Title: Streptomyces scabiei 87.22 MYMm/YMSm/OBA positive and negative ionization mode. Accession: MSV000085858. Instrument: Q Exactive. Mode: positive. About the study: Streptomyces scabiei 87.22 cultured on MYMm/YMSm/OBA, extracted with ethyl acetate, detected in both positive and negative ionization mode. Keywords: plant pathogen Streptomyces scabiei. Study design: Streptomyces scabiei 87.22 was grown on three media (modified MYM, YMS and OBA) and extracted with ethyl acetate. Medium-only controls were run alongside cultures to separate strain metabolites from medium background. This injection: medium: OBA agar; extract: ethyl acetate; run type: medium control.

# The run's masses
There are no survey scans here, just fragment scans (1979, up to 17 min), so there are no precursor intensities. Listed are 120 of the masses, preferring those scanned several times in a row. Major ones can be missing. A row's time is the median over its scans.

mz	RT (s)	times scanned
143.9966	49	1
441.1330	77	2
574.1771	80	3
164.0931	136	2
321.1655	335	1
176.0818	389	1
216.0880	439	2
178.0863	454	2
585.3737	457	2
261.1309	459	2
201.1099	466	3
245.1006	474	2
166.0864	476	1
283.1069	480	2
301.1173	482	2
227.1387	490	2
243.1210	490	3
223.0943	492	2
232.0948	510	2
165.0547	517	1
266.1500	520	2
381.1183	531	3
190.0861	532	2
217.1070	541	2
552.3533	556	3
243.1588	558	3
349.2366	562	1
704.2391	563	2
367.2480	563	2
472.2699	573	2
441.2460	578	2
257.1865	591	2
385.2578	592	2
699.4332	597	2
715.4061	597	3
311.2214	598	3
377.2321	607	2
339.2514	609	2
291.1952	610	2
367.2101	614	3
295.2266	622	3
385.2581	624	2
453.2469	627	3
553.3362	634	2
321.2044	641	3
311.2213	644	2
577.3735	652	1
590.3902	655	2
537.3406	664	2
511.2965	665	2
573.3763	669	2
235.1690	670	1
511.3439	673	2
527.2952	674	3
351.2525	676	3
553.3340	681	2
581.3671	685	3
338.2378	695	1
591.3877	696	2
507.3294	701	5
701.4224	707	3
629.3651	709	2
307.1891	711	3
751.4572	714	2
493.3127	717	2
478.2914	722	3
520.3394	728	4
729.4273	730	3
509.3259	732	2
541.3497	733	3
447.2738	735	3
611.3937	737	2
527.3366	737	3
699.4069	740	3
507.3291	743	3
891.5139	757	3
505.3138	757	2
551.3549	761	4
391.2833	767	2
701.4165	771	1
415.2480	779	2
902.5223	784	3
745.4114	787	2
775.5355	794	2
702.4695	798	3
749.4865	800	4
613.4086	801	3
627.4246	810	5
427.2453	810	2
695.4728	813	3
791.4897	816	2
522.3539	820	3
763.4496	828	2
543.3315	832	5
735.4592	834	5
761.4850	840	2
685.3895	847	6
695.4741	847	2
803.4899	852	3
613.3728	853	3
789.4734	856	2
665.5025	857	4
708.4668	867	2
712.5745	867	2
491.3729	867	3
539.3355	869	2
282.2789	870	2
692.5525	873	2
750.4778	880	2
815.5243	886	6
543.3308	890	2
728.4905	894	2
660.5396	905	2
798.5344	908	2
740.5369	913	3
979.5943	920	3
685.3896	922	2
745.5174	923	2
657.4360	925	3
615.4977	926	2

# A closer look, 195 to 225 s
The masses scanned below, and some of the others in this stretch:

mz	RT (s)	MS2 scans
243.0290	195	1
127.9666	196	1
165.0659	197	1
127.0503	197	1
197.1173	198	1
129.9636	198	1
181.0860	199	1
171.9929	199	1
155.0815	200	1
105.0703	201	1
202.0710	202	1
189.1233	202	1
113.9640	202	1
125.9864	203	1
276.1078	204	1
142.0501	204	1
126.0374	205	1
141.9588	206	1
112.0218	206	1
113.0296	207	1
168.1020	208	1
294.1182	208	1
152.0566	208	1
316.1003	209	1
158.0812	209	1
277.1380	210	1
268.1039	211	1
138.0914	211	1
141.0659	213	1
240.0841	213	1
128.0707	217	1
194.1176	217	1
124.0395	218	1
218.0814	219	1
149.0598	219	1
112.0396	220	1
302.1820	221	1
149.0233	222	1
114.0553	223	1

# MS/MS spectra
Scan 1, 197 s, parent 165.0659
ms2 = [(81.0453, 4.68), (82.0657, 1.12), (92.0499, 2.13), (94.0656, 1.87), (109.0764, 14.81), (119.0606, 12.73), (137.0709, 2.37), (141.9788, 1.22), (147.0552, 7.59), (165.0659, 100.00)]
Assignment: Ion formula C8H9N2O2+; adduct and structure open. (p = 1.00).
Fragment ions: m/z 165.0659 C8H9N2O2+ precursor; m/z 147.0552 C8H7N2O+ (loss of H2O); m/z 137.0709 C7H9N2O+ (loss of CO); m/z 119.0606 C7H7N2+ (loss of CH2O2); m/z 109.0764 C6H9N2+ (loss of C2O2); m/z 94.0656 C6H8N+ (loss of C2HNO2); m/z 92.0499 C6H6N+ (loss of C2H3NO2); m/z 82.0657 C5H8N+ (loss of C3HNO2); m/z 81.0453 C4H5N2+ (loss of C4H4O2)

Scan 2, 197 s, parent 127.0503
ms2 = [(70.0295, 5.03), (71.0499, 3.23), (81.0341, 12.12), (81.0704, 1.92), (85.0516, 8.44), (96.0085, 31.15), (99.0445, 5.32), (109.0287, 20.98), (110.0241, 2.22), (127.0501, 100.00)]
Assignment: Ion C5H7N2O2+, likely [M+H]+ of C5H6N2O2; structure open. (p = 0.95).
Fragment ions: m/z 127.0501 C5H7N2O2+ precursor; m/z 110.0241 C5H4NO2+ (loss of NH3); m/z 96.0085 C4H2NO2+ (loss of CH5N); m/z 71.0499 C4H7O+ (loss of CN2O); m/z 70.0295 C3H4NO+ (loss of C2H3NO)
Ranked candidates for C5H6N2O2 [M+H]+: 2-hydroxy-3-methylpyrimidin-4-one, Cn1c(=O)cc[nH]c1=O 0.38; other 0.62

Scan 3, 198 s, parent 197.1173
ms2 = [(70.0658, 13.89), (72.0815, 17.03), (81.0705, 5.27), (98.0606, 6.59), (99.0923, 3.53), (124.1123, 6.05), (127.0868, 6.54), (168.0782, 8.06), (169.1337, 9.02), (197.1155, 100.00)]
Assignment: Low-mass fragments fit 127.0868 C6H11N2O+, 124.1123 C8H14N+.

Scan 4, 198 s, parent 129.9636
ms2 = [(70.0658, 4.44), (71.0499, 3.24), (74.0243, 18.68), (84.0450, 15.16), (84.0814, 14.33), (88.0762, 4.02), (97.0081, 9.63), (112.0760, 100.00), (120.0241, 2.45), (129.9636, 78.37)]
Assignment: Unknown.

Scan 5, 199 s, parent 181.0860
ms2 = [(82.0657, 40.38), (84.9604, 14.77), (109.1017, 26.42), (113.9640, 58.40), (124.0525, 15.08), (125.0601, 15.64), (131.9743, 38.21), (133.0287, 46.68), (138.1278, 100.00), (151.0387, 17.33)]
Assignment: Ion C10H13O3+, likely [M+H]+ of C10H12O3; structure open. Much of the strong signal is not assigned to this ion.

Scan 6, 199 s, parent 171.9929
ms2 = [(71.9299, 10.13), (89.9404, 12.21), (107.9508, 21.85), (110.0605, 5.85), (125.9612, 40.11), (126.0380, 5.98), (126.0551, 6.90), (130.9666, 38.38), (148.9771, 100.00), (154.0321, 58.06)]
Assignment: Reads as inorganic or metal-containing ion. (p = 0.80)

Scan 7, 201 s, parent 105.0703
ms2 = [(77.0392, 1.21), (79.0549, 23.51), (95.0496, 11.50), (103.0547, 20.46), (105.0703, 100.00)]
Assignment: Ion formula C8H9+; adduct and structure open.

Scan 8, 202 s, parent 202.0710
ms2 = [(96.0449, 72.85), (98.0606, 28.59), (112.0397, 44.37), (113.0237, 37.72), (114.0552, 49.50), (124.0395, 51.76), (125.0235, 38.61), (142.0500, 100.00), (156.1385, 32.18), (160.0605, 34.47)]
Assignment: Ion formula C8H12NO5+; adduct and structure open. (p = 1.00).
Fragment ions: m/z 160.0605 C6H10NO4+ (loss of C2H2O); m/z 142.0500 C6H8NO3+ (loss of C2H4O2); m/z 125.0235 C6H5O3+ (loss of C2H7NO2); m/z 124.0395 C6H6NO2+ (loss of C2H6O3); m/z 114.0552 C5H8NO2+ (loss of C3H4O3); m/z 113.0237 C5H5O3+ (loss of C3H7NO2); m/z 112.0397 C5H6NO2+ (loss of C3H6O3); m/z 98.0606 C5H8NO+ (loss of C3H4O4); m/z 96.0449 C5H6NO+ (loss of C3H6O4)

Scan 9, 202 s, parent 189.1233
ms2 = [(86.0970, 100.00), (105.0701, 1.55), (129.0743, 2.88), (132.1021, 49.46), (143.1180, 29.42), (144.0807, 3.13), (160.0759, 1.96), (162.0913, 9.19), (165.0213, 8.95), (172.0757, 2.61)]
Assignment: Ion C8H17N2O3+, likely [M+H]+ of C8H16N2O3; structure open. (p = 0.96).
Fragment ions: m/z 143.1180 C7H15N2O+ (loss of CH2O2); m/z 132.1021 C6H14NO2+ (loss of C2H3NO); m/z 86.0970 C5H12N+ (loss of C3H5NO3)
Ranked candidates for C8H16N2O3 [M+H]+: Gly-Ile, CCC(C)C(NC(=O)CN)C(=O)O 0.15; Gly-Leu, CC(C)CC(NC(=O)CN)C(=O)O 0.12; other 0.73

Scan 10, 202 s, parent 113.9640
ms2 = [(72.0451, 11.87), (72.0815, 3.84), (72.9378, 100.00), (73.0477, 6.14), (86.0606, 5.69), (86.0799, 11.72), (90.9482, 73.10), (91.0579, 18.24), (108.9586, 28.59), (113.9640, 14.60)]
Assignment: Reads as iron adduct ion (FeC2H4NO+). (p = 0.97)

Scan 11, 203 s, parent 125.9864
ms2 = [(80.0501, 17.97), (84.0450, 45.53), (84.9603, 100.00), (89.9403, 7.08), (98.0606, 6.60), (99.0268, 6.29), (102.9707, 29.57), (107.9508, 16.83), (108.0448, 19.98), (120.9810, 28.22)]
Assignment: Reads as calcium adduct ion (CaC3H4NO2+). (p = 0.65)

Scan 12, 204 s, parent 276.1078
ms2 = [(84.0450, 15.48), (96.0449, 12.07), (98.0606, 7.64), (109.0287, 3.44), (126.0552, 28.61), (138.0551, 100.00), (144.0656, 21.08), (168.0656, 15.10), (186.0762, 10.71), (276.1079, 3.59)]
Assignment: Ion formula C11H18NO7+; adduct and structure open. (p = 1.00). Class: Organooxygen compounds.
Fragment ions: m/z 276.1079 C11H18NO7+ precursor; m/z 186.0762 C8H12NO4+ (loss of C3H6O3); m/z 168.0656 C8H10NO3+ (loss of C3H8O4); m/z 144.0656 C6H10NO3+ (loss of C5H8O4); m/z 138.0551 C7H8NO2+ (loss of C4H10O5); m/z 126.0552 C6H8NO2+ (loss of C5H10O5); m/z 98.0606 C5H8NO+ (loss of C6H10O6); m/z 96.0449 C5H6NO+ (loss of C6H12O6); m/z 84.0450 C4H6NO+ (loss of C7H12O6)

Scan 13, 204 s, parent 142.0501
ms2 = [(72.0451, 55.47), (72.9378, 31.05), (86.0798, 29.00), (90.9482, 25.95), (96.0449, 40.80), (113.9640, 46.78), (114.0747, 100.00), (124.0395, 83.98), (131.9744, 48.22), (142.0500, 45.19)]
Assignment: Ion formula C6H8NO3+; adduct and structure open. May be an in-source fragment. Much of the strong signal is not assigned to this ion.

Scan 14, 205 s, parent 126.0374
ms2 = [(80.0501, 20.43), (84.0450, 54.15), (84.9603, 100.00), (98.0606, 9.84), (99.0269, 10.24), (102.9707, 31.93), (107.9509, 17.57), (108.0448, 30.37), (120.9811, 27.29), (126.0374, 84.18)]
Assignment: Neutral losses: HCN to 99.0269.

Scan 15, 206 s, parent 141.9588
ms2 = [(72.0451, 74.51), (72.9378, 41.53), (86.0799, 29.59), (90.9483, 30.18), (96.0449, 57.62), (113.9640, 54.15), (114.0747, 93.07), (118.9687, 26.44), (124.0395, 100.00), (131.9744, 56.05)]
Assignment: Neutral losses: CO to 113.9640.

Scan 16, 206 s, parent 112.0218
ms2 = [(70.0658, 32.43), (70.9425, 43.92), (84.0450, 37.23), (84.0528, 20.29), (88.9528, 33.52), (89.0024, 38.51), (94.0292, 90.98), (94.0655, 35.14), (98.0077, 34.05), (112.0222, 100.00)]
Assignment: No confident match or formula.

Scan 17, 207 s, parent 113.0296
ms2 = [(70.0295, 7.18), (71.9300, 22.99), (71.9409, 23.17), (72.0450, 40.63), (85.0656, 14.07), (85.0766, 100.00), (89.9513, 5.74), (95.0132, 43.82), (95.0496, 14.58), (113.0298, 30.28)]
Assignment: Unknown.

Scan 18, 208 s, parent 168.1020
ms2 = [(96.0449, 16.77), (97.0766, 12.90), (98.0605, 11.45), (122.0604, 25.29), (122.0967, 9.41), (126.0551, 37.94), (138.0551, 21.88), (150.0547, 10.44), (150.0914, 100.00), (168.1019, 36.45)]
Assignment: Ion C9H14NO2+, likely [M+H]+ of C9H13NO2; structure open. (p = 0.84).
Fragment ions: m/z 168.1019 C9H14NO2+ precursor; m/z 150.0914 C9H12NO+ (loss of H2O); m/z 138.0551 C7H8NO2+ (loss of C2H6); m/z 126.0551 C6H8NO2+ (loss of C3H6); m/z 122.0967 C8H12N+ (loss of CH2O2); m/z 122.0604 C7H8NO+ (loss of C2H6O); m/z 98.0605 C5H8NO+ (loss of C4H6O); m/z 96.0449 C5H6NO+ (loss of C4H8O)

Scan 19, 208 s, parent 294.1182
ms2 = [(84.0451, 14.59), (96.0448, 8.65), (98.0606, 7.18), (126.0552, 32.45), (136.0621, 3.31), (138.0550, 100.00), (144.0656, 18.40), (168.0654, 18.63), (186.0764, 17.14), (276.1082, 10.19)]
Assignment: Neutral formula C11H19NO8 ([M+H]+); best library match N-Acetylmuramic Acid, SMILES CC(O)=NC1C(O)OC(CO)C(O)C1OC(C)C(=O)O. Regioisomers cannot be ruled out by MS2.
Fragment ions: m/z 276.1082 C11H18NO7+ (loss of H2O); m/z 186.0764 C8H12NO4+ (loss of C3H8O4); m/z 168.0654 C8H10NO3+; m/z 144.0656 C6H10NO3+ (loss of C5H10O5); m/z 138.0550 C7H8NO2+; m/z 126.0552 C6H8NO2+ (loss of C5H12O6); m/z 98.0606 C5H8NO+ (loss of C6H12O7); m/z 96.0448 C5H6NO+ (loss of C6H14O7); m/z 84.0451 C4H6NO+

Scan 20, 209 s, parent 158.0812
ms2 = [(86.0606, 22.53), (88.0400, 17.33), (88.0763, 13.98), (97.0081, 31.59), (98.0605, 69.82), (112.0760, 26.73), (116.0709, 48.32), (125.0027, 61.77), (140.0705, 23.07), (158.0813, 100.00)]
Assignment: Ion formula C7H12NO3+; adduct and structure open. (p = 0.98).
Fragment ions: m/z 158.0813 C7H12NO3+ precursor; m/z 140.0705 C7H10NO2+ (loss of H2O); m/z 116.0709 C5H10NO2+ (loss of C2H2O); m/z 112.0760 C6H10NO+ (loss of CH2O2); m/z 98.0605 C5H8NO+ (loss of C2H4O2); m/z 88.0763 C4H10NO+ (loss of C3H2O2); m/z 88.0400 C3H6NO2+ (loss of C4H6O); m/z 86.0606 C4H8NO+ (loss of C3H4O2)

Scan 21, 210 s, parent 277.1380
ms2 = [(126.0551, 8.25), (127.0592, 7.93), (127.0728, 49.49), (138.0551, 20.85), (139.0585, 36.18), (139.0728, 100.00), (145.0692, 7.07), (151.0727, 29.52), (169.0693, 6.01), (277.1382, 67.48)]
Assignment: Possibly a dimer of the ion at 139.0728. Low-mass fragments fit 126.0551 C6H8NO2+.

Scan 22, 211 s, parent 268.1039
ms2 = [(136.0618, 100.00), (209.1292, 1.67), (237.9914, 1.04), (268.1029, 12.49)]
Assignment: Ion C10H14N5O4+, likely [M+H]+ of C10H13N5O4; structure open. (p = 0.71).
Fragment ions: m/z 268.1029 C10H14N5O4+ precursor; m/z 136.0618 C5H6N5+ (loss of C5H8O4)
Ranked candidates for C10H13N5O4 [M+H]+: 2-(hydroxymethyl)-5-(2-imino-1H-purin-9-yl)oxolane-3,4-diol, N=c1nc2c(c[nH]1)ncn2C1OC(CO)C(O)C1O 0.16; Adenosine, Nc1ncnc2c1ncn2C1OC(CO)C(O)C1O 0.09; 2-(6-aminopurin-9-yl)-5-methoxyoxolane-3,4-diol, COC1OC(n2cnc3c(N)ncnc32)C(O)C1O 0.09; other 0.66

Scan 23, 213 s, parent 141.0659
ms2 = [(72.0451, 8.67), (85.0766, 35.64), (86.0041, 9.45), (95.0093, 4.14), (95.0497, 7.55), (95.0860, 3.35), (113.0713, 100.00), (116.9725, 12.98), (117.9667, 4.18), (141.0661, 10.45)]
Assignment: Ion C6H9N2O2+, likely [M+H]+ of C6H8N2O2; structure open. (p = 0.80).
Fragment ions: m/z 141.0661 C6H9N2O2+ precursor; m/z 113.0713 C5H9N2O+ (loss of CO); m/z 85.0766 C4H9N2+ (loss of C2O2); m/z 72.0451 C3H6NO+ (loss of C3H3NO)

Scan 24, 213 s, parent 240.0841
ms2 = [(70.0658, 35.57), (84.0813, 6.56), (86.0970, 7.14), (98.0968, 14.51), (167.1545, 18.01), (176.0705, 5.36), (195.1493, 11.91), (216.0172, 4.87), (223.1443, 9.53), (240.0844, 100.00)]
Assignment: Low-mass fragments fit 98.0968 C6H12N+, 86.0970 C5H12N+, 84.0813 C5H10N+.

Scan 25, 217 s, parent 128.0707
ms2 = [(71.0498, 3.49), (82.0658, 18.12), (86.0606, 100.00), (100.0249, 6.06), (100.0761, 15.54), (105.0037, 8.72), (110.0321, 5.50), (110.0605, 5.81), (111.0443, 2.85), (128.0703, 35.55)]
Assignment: Ion formula C6H10NO2+; adduct and structure open. (p = 0.99).
Fragment ions: m/z 128.0703 C6H10NO2+ precursor; m/z 110.0605 C6H8NO+ (loss of H2O); m/z 100.0761 C5H10NO+ (loss of CO); m/z 86.0606 C4H8NO+ (loss of C2H2O); m/z 82.0658 C5H8N+ (loss of CH2O2)

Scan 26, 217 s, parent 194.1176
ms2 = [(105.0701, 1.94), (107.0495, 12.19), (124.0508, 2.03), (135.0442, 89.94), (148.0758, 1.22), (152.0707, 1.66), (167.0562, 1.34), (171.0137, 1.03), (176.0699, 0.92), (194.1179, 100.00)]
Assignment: Tentatively (4-carboxyphenyl)methyl-trimethylazanium, C[N+](C)(C)Cc1ccc(C(=O)O)cc1 or a related isomer (C11H16NO2, [M]+). (p = 0.52).
Fragment ions: m/z 194.1179 C11H16NO2+ precursor; m/z 135.0442 C8H7O2+ (loss of C3H9N); m/z 107.0495 C7H7O+ (loss of C4H9NO)
Ranked candidates for C11H16NO2 [M]+: (4-carboxyphenyl)methyl-trimethylazanium, C[N+](C)(C)Cc1ccc(C(=O)O)cc1 0.45; (3-carboxyphenyl)methyl-trimethylazanium, C[N+](C)(C)Cc1cccc(C(=O)O)c1 0.06; other 0.49

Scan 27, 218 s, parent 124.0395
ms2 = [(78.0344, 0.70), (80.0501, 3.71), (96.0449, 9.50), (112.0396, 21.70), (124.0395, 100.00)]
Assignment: Ion formula C6H6NO2+; adduct and structure open. (p = 0.99).
Fragment ions: m/z 124.0395 C6H6NO2+ precursor; m/z 96.0449 C5H6NO+ (loss of CO); m/z 80.0501 C5H6N+ (loss of CO2)

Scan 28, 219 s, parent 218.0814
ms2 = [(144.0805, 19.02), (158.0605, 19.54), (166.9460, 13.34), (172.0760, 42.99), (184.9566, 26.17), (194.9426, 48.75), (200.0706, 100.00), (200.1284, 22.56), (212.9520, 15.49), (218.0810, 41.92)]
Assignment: Ion C12H12NO3+, likely [M+H]+ of C12H11NO3; structure open. (p = 0.86).
Fragment ions: m/z 218.0810 C12H12NO3+ precursor; m/z 200.0706 C12H10NO2+ (loss of H2O); m/z 172.0760 C11H10NO+ (loss of CH2O2); m/z 158.0605 C10H8NO+ (loss of C2H4O2); m/z 144.0805 C10H10N+ (loss of C2H2O3)

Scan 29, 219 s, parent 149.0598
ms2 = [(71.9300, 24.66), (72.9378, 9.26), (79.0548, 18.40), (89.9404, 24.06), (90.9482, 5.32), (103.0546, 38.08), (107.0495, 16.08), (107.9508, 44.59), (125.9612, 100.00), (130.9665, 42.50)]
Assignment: Ion C9H9O2+, likely [M+H]+ of C9H8O2; structure open. Much of the strong signal is not assigned to this ion.

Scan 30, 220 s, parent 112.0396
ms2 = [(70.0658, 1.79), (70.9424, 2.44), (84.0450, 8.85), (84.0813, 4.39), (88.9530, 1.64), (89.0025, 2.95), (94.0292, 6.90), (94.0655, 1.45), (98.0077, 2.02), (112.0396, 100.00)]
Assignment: Ion C5H6NO2+, likely [M+H]+ of C5H5NO2; structure open.

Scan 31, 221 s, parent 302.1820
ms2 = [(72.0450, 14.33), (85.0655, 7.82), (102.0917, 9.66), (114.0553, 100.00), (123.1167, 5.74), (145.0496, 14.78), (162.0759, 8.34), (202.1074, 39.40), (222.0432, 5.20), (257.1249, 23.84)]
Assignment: Neutral losses: C2H7N to 257.1249. Low-mass fragments fit 123.1167 C9H15+, 102.0917 C5H12NO+.

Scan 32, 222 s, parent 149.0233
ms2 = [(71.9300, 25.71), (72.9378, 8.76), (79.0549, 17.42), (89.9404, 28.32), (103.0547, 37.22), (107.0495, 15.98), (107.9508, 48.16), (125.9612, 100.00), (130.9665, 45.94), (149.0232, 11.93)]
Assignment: Reads as inorganic or metal-containing ion. (p = 0.80)

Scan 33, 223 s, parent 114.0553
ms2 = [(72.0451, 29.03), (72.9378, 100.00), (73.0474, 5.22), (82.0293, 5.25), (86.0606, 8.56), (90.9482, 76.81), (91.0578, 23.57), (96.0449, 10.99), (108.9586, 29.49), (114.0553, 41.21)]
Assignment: Ion formula C5H8NO2+; adduct and structure open. A better scan would help confirm this. Much of the strong signal is not assigned to this ion.

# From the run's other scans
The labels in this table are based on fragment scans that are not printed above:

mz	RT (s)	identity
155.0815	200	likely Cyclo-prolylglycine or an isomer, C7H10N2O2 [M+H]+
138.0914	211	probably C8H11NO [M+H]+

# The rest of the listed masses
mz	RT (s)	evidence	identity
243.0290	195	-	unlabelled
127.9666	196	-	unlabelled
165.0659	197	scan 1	C8H9N2O2+
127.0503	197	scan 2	probably C5H6N2O2 [M+H]+
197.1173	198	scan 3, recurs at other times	unlabelled (perhaps background, or a peak's tail)
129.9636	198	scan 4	unlabelled
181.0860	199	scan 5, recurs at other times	probably C10H12O3 [M+H]+ (the spectrum may be mixed) (perhaps background, or a peak's tail)
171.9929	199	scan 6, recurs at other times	probably an inorganic or metal-containing ion (perhaps background, or a peak's tail)
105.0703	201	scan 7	probably C8H9+
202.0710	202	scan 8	C8H12NO5+
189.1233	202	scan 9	probably C8H16N2O3 [M+H]+
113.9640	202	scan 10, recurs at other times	probably an iron adduct ion (perhaps background, or a peak's tail)
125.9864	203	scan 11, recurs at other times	probably a calcium adduct ion (perhaps background, or a peak's tail)
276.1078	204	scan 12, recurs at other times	C11H18NO7+ (perhaps background, or a peak's tail)
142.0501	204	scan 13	probably C6H8NO3+ (the spectrum may be mixed)
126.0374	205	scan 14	unlabelled
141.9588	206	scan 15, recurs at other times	unlabelled (perhaps background, or a peak's tail)
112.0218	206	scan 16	unlabelled
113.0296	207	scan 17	unlabelled
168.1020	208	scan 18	probably C9H13NO2 [M+H]+
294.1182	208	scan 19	putatively N-Acetylmuramic Acid, C11H19NO8 [M+H]+
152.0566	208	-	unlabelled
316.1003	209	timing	probably [M+Na]+ of the molecule that gives 294.1182 (putatively N-Acetylmuramic Acid)
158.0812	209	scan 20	C7H12NO3+
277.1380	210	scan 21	unlabelled
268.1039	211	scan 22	probably C10H13N5O4 [M+H]+
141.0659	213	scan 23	probably C6H8N2O2 [M+H]+
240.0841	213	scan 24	unlabelled
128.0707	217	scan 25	C6H10NO2+
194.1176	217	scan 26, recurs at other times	tentatively (4-carboxyphenyl)methyl-trimethylazanium or an isomer, C11H16NO2 [M]+, usually a lab contaminant (perhaps background, or a peak's tail)
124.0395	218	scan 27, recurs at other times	C6H6NO2+ (perhaps background, or a peak's tail)
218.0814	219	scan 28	probably C12H11NO3 [M+H]+
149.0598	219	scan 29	probably C9H8O2 [M+H]+ (the spectrum may be mixed)
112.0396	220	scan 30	probably C5H5NO2 [M+H]+
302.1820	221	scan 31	unlabelled
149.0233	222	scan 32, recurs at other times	probably an inorganic or metal-containing ion (perhaps background, or a peak's tail)
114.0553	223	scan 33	probably C5H8NO2+ (the spectrum may be mixed)

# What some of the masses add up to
- At 208 s, 2 masses probably come from one molecule, putatively N-Acetylmuramic Acid (C11H19NO8): 294.1182 [M+H]+ and 316.1003 [M+Na]+.